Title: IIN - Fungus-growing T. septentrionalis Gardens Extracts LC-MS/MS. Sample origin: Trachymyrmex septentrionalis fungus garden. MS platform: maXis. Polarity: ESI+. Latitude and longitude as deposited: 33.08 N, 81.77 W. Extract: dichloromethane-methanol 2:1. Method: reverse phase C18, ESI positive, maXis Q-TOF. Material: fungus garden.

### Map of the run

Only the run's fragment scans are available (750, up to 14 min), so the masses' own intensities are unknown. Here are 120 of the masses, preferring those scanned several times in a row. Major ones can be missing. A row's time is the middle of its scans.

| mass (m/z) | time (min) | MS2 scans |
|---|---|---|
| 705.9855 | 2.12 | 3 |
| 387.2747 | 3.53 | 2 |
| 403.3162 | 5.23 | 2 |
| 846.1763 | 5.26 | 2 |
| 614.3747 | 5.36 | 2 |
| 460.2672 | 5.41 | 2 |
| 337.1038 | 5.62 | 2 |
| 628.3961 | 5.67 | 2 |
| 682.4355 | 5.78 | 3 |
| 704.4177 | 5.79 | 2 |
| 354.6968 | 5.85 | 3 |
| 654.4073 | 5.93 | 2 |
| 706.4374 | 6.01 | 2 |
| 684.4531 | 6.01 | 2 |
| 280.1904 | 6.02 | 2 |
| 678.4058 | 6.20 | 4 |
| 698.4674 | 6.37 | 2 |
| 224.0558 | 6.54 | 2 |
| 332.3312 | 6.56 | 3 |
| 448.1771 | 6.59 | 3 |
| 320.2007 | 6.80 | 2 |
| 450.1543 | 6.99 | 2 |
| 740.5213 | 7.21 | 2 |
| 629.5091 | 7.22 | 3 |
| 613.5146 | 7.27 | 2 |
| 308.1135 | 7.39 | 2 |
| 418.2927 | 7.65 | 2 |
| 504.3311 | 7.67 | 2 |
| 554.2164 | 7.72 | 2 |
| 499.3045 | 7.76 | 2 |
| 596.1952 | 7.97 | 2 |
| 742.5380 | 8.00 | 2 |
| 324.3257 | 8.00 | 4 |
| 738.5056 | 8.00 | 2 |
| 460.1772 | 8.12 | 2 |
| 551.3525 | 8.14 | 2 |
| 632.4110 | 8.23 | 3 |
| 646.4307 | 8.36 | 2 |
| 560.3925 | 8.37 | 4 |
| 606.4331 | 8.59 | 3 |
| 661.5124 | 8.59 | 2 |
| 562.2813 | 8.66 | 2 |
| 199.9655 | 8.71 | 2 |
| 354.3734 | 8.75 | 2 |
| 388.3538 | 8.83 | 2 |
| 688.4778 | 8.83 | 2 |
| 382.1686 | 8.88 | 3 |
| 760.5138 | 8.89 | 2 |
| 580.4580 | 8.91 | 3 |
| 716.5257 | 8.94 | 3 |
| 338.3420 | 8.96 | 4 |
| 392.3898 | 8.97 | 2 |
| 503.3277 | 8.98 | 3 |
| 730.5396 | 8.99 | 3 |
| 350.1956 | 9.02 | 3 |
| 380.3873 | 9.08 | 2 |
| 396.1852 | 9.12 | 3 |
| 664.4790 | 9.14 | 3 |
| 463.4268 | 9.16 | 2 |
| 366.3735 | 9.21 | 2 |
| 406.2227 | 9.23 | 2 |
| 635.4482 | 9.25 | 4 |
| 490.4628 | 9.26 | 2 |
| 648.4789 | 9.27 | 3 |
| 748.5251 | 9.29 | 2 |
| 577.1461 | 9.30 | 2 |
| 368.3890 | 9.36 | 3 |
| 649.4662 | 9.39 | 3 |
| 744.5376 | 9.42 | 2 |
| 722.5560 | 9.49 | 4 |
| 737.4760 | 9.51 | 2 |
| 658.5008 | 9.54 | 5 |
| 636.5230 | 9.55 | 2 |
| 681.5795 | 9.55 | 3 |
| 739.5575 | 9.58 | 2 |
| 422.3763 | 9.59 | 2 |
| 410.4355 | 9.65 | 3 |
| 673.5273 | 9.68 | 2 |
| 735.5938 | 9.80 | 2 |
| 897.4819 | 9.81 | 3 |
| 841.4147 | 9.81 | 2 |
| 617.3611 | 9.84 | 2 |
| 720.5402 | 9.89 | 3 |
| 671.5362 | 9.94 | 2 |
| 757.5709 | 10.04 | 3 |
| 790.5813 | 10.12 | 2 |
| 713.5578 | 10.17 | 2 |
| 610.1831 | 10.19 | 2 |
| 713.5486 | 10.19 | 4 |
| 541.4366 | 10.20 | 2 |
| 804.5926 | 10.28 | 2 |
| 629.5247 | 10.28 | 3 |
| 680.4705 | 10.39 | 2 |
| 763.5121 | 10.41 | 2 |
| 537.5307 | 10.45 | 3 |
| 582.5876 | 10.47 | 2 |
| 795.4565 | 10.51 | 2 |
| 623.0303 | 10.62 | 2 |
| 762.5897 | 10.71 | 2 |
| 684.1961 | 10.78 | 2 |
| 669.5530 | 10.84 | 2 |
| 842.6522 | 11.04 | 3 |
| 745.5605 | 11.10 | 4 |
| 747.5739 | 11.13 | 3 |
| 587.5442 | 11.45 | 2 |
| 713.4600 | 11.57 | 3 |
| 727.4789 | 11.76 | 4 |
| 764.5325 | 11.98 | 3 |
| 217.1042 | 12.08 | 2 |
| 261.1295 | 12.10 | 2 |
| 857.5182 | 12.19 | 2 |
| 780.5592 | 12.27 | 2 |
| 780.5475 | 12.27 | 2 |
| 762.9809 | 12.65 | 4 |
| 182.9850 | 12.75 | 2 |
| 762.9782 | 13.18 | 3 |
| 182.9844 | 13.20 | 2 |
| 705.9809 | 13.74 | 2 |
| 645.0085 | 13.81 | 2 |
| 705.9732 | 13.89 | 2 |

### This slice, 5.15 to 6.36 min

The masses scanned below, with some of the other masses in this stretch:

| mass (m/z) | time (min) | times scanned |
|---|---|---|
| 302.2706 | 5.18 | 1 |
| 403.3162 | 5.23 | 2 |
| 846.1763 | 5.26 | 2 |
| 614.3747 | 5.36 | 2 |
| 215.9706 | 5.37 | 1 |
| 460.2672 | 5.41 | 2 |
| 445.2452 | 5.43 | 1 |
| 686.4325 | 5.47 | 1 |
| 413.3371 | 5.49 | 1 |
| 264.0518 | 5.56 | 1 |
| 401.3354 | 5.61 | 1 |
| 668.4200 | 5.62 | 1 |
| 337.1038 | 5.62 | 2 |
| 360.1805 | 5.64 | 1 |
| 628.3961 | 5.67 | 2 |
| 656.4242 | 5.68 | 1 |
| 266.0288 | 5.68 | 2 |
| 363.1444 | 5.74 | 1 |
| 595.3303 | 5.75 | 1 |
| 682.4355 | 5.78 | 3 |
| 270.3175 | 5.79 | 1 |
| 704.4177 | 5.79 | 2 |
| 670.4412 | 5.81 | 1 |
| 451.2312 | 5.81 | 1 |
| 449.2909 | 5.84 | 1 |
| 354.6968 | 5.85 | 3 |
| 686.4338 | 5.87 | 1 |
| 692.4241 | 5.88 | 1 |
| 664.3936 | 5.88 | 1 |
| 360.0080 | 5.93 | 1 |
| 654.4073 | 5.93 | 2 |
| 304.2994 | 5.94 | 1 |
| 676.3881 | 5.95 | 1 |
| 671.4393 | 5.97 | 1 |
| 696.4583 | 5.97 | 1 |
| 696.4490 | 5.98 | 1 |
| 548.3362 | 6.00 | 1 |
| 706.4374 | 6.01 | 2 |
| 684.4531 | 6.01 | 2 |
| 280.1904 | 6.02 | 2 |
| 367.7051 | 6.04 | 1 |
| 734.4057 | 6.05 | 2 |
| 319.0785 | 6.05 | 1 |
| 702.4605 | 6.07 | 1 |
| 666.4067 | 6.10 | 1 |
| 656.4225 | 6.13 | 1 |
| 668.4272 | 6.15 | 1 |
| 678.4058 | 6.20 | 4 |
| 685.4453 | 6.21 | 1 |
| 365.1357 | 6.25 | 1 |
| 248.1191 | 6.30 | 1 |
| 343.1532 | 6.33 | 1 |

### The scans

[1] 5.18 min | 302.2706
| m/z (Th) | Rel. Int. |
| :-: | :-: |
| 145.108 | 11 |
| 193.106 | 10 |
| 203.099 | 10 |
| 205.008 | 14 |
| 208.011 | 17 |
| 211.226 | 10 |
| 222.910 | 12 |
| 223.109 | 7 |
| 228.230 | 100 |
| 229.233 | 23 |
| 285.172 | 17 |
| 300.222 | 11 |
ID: Formula candidates: C17H36NO3+, score 0.10. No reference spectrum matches.

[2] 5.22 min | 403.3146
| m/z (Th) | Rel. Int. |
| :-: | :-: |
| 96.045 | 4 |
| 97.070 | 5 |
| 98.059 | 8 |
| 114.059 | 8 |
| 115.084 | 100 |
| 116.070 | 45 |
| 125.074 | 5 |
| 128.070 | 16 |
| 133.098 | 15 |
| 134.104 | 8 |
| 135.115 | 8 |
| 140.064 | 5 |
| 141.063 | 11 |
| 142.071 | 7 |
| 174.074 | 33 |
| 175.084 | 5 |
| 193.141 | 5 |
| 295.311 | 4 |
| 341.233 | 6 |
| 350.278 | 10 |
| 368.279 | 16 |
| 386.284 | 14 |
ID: Composition C21H43N2O5+; not identified further. This scan alone may not settle the call.

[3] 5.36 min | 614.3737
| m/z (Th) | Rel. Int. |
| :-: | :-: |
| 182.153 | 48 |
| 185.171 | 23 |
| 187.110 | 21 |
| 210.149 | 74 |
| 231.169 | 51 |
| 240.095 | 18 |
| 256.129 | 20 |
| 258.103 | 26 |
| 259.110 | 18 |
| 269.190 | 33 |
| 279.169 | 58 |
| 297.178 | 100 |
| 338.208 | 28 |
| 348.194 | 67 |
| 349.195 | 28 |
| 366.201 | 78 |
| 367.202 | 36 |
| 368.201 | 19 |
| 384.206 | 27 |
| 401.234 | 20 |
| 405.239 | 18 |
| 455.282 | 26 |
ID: Best ion formula, uncertain: C29H52N5O9+.
Assigned peaks:
384.206 C13H30N5O8+
368.201 C14H30N3O8+
348.194 C18H26N3O4+
338.208 C17H28N3O4+
269.190 C19H25O+
256.129 C11H18N3O4+
210.149 C12H20NO2+
Chance of each structure for C29H51N5O9 [M+H]+:
Stephensiolide B, CCCCCCCC(=O)NC1C(=O)NC(CO)C(=O)NC(CO)C(=O)NC(C(C)C)C(=O)NC(C(C)CC)C(=O)OC1C, p=0.29
not listed, p=0.71

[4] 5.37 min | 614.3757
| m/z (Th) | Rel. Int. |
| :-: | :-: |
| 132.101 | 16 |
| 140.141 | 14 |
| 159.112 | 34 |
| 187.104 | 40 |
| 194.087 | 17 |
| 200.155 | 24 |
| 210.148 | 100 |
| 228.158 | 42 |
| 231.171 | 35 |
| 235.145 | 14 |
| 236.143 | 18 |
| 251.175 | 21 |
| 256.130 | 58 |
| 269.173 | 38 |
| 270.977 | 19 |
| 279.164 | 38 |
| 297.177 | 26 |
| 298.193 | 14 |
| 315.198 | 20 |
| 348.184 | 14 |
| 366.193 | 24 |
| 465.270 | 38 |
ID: Best ion formula, uncertain: C29H52N5O9+.
Assigned peaks:
465.270 C23H37N4O6+
366.193 C19H28NO6+
297.177 C10H25N4O6+
279.164 C10H23N4O5+
251.175 C14H23N2O2+
236.143 C17H18N+
235.145 C13H19N2O2+
231.171 C11H23N2O3+
210.148 C12H20NO2+
132.101 C6H14NO2+
Chance of each structure for C29H51N5O9 [M+H]+:
Stephensiolide B, CCCCCCCC(=O)NC1C(=O)NC(CO)C(=O)NC(CO)C(=O)NC(C(C)C)C(=O)NC(C(C)CC)C(=O)OC1C, p=0.29
not listed, p=0.71

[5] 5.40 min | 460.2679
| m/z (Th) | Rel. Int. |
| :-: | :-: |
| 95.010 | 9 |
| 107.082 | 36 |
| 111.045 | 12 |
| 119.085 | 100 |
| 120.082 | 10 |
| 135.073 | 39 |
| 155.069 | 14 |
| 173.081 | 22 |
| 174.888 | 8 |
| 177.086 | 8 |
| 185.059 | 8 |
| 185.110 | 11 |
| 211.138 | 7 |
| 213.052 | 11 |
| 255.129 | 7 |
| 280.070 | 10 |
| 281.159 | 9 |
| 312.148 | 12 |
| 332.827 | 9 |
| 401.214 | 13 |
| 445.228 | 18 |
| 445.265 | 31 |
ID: Composition C26H38NO6+; not identified further. This scan alone may not settle the call.

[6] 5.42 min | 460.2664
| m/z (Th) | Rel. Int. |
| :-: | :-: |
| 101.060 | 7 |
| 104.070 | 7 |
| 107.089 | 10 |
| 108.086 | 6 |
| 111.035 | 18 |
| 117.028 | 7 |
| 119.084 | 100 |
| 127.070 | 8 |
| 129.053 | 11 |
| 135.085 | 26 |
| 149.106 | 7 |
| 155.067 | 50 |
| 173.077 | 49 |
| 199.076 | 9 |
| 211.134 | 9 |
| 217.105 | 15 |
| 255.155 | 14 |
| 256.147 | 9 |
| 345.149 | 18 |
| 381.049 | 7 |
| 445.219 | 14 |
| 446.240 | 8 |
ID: Composition C26H38NO6+; not identified further. This scan alone may not settle the call. Some main peaks are unassigned, so the spectrum may be mixed.

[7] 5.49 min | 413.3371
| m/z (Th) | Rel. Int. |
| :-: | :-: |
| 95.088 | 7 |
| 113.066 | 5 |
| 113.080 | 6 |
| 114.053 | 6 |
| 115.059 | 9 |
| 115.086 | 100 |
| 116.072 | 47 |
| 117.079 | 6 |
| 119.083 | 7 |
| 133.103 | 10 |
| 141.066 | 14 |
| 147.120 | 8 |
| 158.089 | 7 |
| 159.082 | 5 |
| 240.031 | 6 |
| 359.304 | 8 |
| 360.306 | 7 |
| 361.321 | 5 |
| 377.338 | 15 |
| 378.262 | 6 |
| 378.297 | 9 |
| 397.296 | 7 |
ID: Likely formula C23H44N2O4 ([M+H]+, ion C23H45N2O4+). Likely class: Carboxylic acids and derivatives.
Assigned peaks:
359.304 C23H39N2O+ loss of 3 H2O
159.082 C11H11O+
141.066 C6H9N2O2+
116.072 C5H10NO2+
115.086 C5H11N2O+
Chance of each structure for C23H44N2O4 [M+H]+:
2,5-bis(nonanoylamino)pentanoic acid, CCCCCCCCC(=O)NCCCC(NC(=O)CCCCCCCC)C(=O)O, p=0.29
CCCCCCCC(=O)CCCCCCCCCC(=O)NC(CCCN)C(=O)O (in silico), p=0.05
CCCCCCCCCC(=O)CCCCCCCC(=O)NC(CCCN)C(=O)O (in silico), p=0.04
not listed, p=0.62

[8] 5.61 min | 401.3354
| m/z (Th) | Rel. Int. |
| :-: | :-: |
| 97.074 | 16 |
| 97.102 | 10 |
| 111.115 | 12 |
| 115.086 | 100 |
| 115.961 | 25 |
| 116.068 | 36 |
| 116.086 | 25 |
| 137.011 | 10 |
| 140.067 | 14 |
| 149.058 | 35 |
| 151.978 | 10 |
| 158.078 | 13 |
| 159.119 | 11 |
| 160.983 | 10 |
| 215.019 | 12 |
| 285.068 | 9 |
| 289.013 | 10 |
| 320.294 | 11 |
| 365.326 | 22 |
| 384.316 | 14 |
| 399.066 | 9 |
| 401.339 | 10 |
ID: Low-mass fragments fit 115.086 C5H11N2O+, 111.115 C8H15+, 97.102 C7H13+. No confident formula. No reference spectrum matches.

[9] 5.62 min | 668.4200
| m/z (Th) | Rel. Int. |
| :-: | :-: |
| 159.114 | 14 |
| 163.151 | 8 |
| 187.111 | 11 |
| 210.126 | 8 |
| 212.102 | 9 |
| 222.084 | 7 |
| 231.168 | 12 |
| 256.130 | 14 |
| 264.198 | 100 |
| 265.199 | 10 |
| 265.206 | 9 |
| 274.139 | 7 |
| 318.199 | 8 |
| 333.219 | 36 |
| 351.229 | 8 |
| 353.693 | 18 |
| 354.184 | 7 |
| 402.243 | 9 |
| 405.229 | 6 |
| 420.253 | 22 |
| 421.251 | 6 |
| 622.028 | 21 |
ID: Best ion formula, uncertain: C33H58N5O9+.

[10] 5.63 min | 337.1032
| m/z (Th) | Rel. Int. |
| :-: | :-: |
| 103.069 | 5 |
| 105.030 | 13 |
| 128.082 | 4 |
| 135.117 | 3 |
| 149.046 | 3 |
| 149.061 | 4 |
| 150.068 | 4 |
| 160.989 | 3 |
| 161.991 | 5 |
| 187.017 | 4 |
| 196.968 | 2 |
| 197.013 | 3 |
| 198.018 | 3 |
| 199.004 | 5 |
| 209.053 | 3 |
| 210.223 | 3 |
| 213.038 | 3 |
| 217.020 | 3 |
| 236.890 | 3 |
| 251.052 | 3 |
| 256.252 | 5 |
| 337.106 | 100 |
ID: Composition C18H18NaO5+; not identified further. This scan alone may not settle the call.

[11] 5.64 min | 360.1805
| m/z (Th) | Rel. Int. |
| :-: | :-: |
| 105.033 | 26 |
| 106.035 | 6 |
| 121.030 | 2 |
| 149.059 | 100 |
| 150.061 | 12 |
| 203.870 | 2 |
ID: Best ion formula, uncertain: C20H26NO5+.
Assigned peaks:
149.059 C9H9O2+
105.033 C7H5O+

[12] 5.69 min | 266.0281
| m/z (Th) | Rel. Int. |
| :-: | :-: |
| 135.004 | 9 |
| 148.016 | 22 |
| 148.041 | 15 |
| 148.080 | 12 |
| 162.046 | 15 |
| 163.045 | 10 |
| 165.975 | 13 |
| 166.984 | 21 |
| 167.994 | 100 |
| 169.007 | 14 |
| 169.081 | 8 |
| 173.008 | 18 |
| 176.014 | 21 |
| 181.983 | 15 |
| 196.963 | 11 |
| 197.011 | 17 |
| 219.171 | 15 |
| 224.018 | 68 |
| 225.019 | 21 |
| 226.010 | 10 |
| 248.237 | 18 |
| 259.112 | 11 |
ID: Best ion formula, uncertain: C12H12NO2S2+. This scan alone may not settle the call.

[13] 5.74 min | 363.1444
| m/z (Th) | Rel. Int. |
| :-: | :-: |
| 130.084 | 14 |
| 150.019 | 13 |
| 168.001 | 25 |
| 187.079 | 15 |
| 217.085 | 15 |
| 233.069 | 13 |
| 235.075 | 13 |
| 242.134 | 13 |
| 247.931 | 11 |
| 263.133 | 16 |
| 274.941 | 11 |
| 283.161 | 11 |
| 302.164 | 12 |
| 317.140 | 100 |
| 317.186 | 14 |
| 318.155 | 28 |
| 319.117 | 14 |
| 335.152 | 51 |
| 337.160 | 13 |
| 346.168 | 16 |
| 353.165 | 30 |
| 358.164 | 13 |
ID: Precursor loses CH2O2 to 317.140, C6H10O4 to 217.085. No confident formula. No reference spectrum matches.

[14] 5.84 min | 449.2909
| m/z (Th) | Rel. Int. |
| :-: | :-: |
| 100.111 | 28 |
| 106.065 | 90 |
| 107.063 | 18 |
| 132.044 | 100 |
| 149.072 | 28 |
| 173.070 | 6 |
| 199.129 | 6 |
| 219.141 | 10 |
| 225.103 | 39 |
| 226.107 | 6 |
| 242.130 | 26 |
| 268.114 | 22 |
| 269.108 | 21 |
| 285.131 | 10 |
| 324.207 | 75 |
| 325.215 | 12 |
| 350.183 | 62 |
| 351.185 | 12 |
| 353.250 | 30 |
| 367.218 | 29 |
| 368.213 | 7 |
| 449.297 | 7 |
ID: [M+H]+ of C27H36N4O2, probably O=C(Nc1ccc(Cc2ccc(NC(=O)NC3CCCCC3)cc2)cc1)NC1CCCCC1. Likely class: Benzene and substituted derivatives.
Assigned peaks:
368.213 C25H26N3+
367.218 C26H27N2+
353.250 C24H33O2+ loss of C3H4N4
350.183 C21H24N3O2+ loss of C6H13N
325.215 C22H29O2+
324.207 C20H26N3O+
225.103 C14H13N2O+
173.070 C10H9N2O+
149.072 C8H9N2O+
132.044 C8H6NO+
106.065 C7H8N+
100.111 C6H14N+
Chance of each structure for C27H36N4O2 [M+H]+:
O=C(Nc1ccc(Cc2ccc(NC(=O)NC3CCCCC3)cc2)cc1)NC1CCCCC1, p=0.71
not listed, p=0.29

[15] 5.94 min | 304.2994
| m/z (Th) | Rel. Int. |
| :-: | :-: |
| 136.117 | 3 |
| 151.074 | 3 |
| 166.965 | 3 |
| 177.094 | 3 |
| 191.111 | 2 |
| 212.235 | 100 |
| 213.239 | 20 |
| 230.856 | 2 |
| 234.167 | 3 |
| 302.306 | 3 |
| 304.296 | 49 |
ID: Composition C21H38N+; not identified further. This scan alone may not settle the call.
Assigned peaks:
212.235 C14H30N+ loss of C7H8

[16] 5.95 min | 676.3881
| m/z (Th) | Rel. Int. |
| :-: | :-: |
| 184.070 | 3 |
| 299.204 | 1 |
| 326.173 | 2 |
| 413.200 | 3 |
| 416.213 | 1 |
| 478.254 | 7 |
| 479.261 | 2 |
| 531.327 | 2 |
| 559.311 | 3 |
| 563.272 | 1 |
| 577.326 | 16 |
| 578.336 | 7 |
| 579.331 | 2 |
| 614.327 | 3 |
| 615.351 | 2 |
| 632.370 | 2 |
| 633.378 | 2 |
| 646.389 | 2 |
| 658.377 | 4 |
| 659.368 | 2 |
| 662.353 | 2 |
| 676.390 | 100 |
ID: Best ion formula, uncertain: C32H55N5NaO9+.
Assigned peaks:
676.390 C32H55N5NaO9+ precursor
658.377 C32H53N5NaO8+ loss of H2O
633.378 C31H54N4NaO8+ loss of HNCO
577.326 C29H45N4O8+
563.272 C25H40N4NaO9+
299.204 C12H28N4NaO3+

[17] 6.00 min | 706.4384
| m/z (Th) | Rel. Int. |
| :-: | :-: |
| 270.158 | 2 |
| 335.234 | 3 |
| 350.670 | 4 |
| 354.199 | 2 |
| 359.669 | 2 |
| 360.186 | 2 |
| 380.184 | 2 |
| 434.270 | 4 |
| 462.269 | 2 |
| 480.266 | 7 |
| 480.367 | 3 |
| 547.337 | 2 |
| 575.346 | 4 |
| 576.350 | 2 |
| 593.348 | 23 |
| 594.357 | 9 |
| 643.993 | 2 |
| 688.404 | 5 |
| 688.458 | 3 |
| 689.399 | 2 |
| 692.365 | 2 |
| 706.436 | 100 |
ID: Likely formula C34H61N5O9 ([M+Na]+, ion C34H61N5NaO9+). Likely class: Peptidomimetics. This ion alone may not settle the call.
Assigned peaks:
706.436 C34H61N5NaO9+ precursor
594.357 C30H53NNaO9+
593.348 C28H50N4NaO8+

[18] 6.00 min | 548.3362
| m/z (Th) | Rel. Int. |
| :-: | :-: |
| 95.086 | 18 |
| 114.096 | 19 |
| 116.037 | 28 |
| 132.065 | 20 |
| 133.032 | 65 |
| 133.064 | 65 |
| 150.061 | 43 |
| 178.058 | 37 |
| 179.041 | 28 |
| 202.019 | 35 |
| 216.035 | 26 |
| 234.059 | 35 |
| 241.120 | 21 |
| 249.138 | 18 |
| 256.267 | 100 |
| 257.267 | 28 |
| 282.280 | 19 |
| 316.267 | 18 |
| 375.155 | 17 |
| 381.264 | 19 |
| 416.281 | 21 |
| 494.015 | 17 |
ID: Low-mass fragments fit 132.065 C5H10NO3+, 95.086 C7H11+. No confident formula. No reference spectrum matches.

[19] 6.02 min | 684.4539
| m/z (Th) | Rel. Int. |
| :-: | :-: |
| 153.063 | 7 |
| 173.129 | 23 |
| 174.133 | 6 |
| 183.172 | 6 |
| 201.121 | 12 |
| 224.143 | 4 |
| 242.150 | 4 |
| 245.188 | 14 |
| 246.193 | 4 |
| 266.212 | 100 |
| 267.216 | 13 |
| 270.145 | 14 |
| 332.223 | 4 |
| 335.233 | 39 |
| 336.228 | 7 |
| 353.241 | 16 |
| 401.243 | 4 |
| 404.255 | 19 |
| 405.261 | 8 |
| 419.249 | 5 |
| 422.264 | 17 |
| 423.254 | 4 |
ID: Appears at about the same time as scan 17, and the two masses fit one molecule, C34H61N5O9, as [M+Na]+ there and [M+H]+ here. That would make the ion C34H62N5O9+.
Assigned peaks:
419.249 C18H35N4O7+
404.255 C22H34N3O4+
336.228 C18H30N3O3+
335.233 C19H31N2O3+
332.223 C20H30NO3+
270.145 C12H20N3O4+
266.212 C16H28NO2+
242.150 C11H20N3O3+
224.143 C16H18N+
173.129 C8H17N2O2+
Chance of each structure for C34H61N5O9 [M+H]+:
Stephensiolide K, CCCCCCCCCCCC(=O)NC1C(=O)NC(CO)C(=O)NC(CO)C(=O)NC(C(C)CC)C(=O)NC(C(C)CC)C(=O)OC1C, p=0.10
not listed, p=0.90

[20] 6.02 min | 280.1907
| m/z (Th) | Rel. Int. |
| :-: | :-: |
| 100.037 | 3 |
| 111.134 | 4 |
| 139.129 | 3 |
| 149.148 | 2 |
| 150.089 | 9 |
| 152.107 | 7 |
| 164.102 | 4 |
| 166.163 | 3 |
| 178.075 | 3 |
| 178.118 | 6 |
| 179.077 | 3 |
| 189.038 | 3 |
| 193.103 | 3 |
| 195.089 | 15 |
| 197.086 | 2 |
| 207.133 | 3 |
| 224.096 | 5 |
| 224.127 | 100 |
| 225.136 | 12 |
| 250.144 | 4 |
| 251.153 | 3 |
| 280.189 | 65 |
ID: Best ion formula, uncertain: C16H26NO3+. This scan alone may not settle the call.
Assigned peaks:
280.189 C16H26NO3+ precursor
250.144 C14H20NO3+ loss of C2H6
224.127 C12H18NO3+ loss of C4H8
152.107 C9H14NO+
Chance of each structure for C16H25NO3 [M+H]+:
Axomadol, COc1cccc(C2(O)CC(O)CCC2CN(C)C)c1, p=0.11
not listed, p=0.89

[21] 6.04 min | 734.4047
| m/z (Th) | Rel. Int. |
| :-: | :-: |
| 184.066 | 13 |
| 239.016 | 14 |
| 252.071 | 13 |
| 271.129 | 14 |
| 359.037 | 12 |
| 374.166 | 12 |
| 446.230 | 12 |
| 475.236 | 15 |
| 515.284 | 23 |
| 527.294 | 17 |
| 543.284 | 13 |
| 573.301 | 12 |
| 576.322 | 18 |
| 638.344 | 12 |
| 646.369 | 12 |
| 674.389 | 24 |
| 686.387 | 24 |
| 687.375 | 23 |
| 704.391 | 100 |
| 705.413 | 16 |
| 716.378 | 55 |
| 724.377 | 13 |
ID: Precursor loses CH2O to 704.391. No confident formula. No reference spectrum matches.

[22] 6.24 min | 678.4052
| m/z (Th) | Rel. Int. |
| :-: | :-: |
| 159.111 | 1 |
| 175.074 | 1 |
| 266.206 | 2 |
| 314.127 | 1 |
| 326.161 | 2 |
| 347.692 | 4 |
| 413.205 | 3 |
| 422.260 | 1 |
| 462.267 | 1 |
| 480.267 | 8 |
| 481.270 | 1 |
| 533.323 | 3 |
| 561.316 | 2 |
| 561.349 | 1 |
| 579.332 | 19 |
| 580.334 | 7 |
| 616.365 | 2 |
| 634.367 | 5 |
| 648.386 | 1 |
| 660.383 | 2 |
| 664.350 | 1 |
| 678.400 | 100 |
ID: Best ion formula, uncertain: C32H57N5NaO9+. This ion alone may not settle the call.
Assigned peaks:
678.400 C32H57N5NaO9+ precursor
634.367 C31H53N3NaO9+ loss of CH4N2
266.206 C11H28N3O4+
175.074 C11H11O2+

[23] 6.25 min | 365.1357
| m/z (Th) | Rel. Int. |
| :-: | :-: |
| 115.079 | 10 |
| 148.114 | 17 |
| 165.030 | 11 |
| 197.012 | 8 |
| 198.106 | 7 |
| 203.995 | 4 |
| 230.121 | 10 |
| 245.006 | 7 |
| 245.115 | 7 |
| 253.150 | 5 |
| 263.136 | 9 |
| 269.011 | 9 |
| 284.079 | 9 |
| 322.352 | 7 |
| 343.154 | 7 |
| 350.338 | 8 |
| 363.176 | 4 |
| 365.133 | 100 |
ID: Composition C20H22NaO5+; not identified further. This ion alone may not settle the call.

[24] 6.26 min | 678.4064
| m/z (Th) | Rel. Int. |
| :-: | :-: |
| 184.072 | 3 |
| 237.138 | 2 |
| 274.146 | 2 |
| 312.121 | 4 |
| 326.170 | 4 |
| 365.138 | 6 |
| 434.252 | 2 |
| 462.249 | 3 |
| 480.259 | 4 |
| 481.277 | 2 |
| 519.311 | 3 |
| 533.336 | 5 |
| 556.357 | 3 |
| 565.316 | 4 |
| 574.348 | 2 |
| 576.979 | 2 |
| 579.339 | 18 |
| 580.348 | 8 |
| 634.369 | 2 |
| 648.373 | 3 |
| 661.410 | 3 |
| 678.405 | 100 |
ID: Best ion formula, uncertain: C32H57N5NaO9+. This ion alone may not settle the call.
Assigned peaks:
678.405 C32H57N5NaO9+ precursor
634.369 C31H53N3NaO9+ loss of CH4N2
237.138 C16H17N2+

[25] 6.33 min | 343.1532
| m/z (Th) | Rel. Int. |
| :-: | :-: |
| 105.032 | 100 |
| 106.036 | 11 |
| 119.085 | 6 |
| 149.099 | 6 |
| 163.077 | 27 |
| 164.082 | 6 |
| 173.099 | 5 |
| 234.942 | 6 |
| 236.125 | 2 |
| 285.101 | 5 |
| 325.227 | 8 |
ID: [M+H]+ of C20H22O5; a weak lead is Di(propylene glycol) dibenzoate, CC(COCC(C)OC(=O)c1ccccc1)OC(=O)c1ccccc1 or something close to it. This scan alone may not settle the call.
Assigned peaks:
119.085 C9H11+
105.032 C7H5O+
Chance of each structure for C20H22O5 [M+H]+:
Di(propylene glycol) dibenzoate, CC(COCC(C)OC(=O)c1ccccc1)OC(=O)c1ccccc1, p=0.39
3-(2-benzoyloxypropoxy)propyl benzoate, CC(COCCCOC(=O)c1ccccc1)OC(=O)c1ccccc1, p=0.10
2-(2-benzoyloxypropoxy)propyl benzoate, CC(COC(=O)c1ccccc1)OCC(C)OC(=O)c1ccccc1, p=0.10
3-(3-benzoyloxypropoxy)propyl benzoate, O=C(OCCCOCCCOC(=O)c1ccccc1)c1ccccc1, p=0.09
not listed, p=0.32

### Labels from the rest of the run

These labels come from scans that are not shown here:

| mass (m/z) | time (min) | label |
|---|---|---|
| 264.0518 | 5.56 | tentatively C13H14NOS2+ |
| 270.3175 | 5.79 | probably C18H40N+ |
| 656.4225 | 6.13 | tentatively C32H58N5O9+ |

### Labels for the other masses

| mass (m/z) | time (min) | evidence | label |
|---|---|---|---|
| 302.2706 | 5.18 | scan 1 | unassigned |
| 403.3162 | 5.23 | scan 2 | probably C21H43N2O5+ |
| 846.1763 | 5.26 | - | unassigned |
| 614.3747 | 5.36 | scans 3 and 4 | tentatively C29H52N5O9+ |
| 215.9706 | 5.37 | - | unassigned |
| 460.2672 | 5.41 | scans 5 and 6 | probably C26H38NO6+ |
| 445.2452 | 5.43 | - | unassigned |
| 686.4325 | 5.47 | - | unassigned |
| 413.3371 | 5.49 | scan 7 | probably C23H44N2O4 [M+H]+ |
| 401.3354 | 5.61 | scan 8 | unassigned |
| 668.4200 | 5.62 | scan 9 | tentatively C33H58N5O9+ |
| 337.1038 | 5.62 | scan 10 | probably C18H18NaO5+ |
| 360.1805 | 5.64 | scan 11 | tentatively C20H26NO5+ |
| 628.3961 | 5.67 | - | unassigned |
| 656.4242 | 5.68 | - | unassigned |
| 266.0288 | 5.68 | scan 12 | tentatively C12H12NO2S2+ |
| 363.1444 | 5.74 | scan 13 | unassigned |
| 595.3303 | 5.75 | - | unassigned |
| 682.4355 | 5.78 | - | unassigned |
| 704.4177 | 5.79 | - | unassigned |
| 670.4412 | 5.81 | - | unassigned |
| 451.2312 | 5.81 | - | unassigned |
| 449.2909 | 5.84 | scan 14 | likely O=C(Nc1ccc(Cc2ccc(NC(=O)NC3CCCCC3)cc2)cc1)NC1CCCCC1, C27H36N4O2 [M+H]+, usually a lab contaminant |
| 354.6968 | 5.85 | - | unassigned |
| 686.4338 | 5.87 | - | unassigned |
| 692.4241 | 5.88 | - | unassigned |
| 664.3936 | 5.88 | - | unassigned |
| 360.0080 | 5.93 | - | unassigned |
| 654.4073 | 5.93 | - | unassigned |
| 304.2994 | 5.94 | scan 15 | probably C21H38N+ |
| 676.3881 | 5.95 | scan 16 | tentatively C32H55N5NaO9+ |
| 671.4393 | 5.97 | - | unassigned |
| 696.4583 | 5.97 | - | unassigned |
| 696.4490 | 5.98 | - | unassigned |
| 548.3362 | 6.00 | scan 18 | unassigned |
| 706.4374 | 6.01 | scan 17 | probably C34H61N5O9 [M+Na]+ |
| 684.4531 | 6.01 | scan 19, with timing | probably [M+H]+ of the molecule that gives 706.4374 (C34H61N5O9) |
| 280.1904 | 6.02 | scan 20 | tentatively C16H26NO3+ |
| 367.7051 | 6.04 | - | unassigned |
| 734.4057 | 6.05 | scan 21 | unassigned |
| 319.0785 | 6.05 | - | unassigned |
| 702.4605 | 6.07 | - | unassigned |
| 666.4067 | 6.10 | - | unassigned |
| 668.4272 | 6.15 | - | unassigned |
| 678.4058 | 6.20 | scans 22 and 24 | tentatively C32H57N5NaO9+ |
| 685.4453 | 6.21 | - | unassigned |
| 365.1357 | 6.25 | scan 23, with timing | probably [M+Na]+ of the molecule that gives 343.1532 (tentatively Di(propylene glycol) dibenzoate or an isomer), usually a lab contaminant |
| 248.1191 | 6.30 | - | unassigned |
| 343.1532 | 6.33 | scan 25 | tentatively Di(propylene glycol) dibenzoate or an isomer, C20H22O5 [M+H]+, usually a lab contaminant |

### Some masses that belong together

- At 6.01 min, 2 masses probably come from one molecule, C34H61N5O9: 706.4374 [M+Na]+ and 684.4531 [M+H]+.
- At 6.33 min, 2 masses probably come from one molecule, tentatively Di(propylene glycol) dibenzoate or an isomer (C20H22O5), usually a lab contaminant: 343.1532 [M+H]+ and 365.1357 [M+Na]+.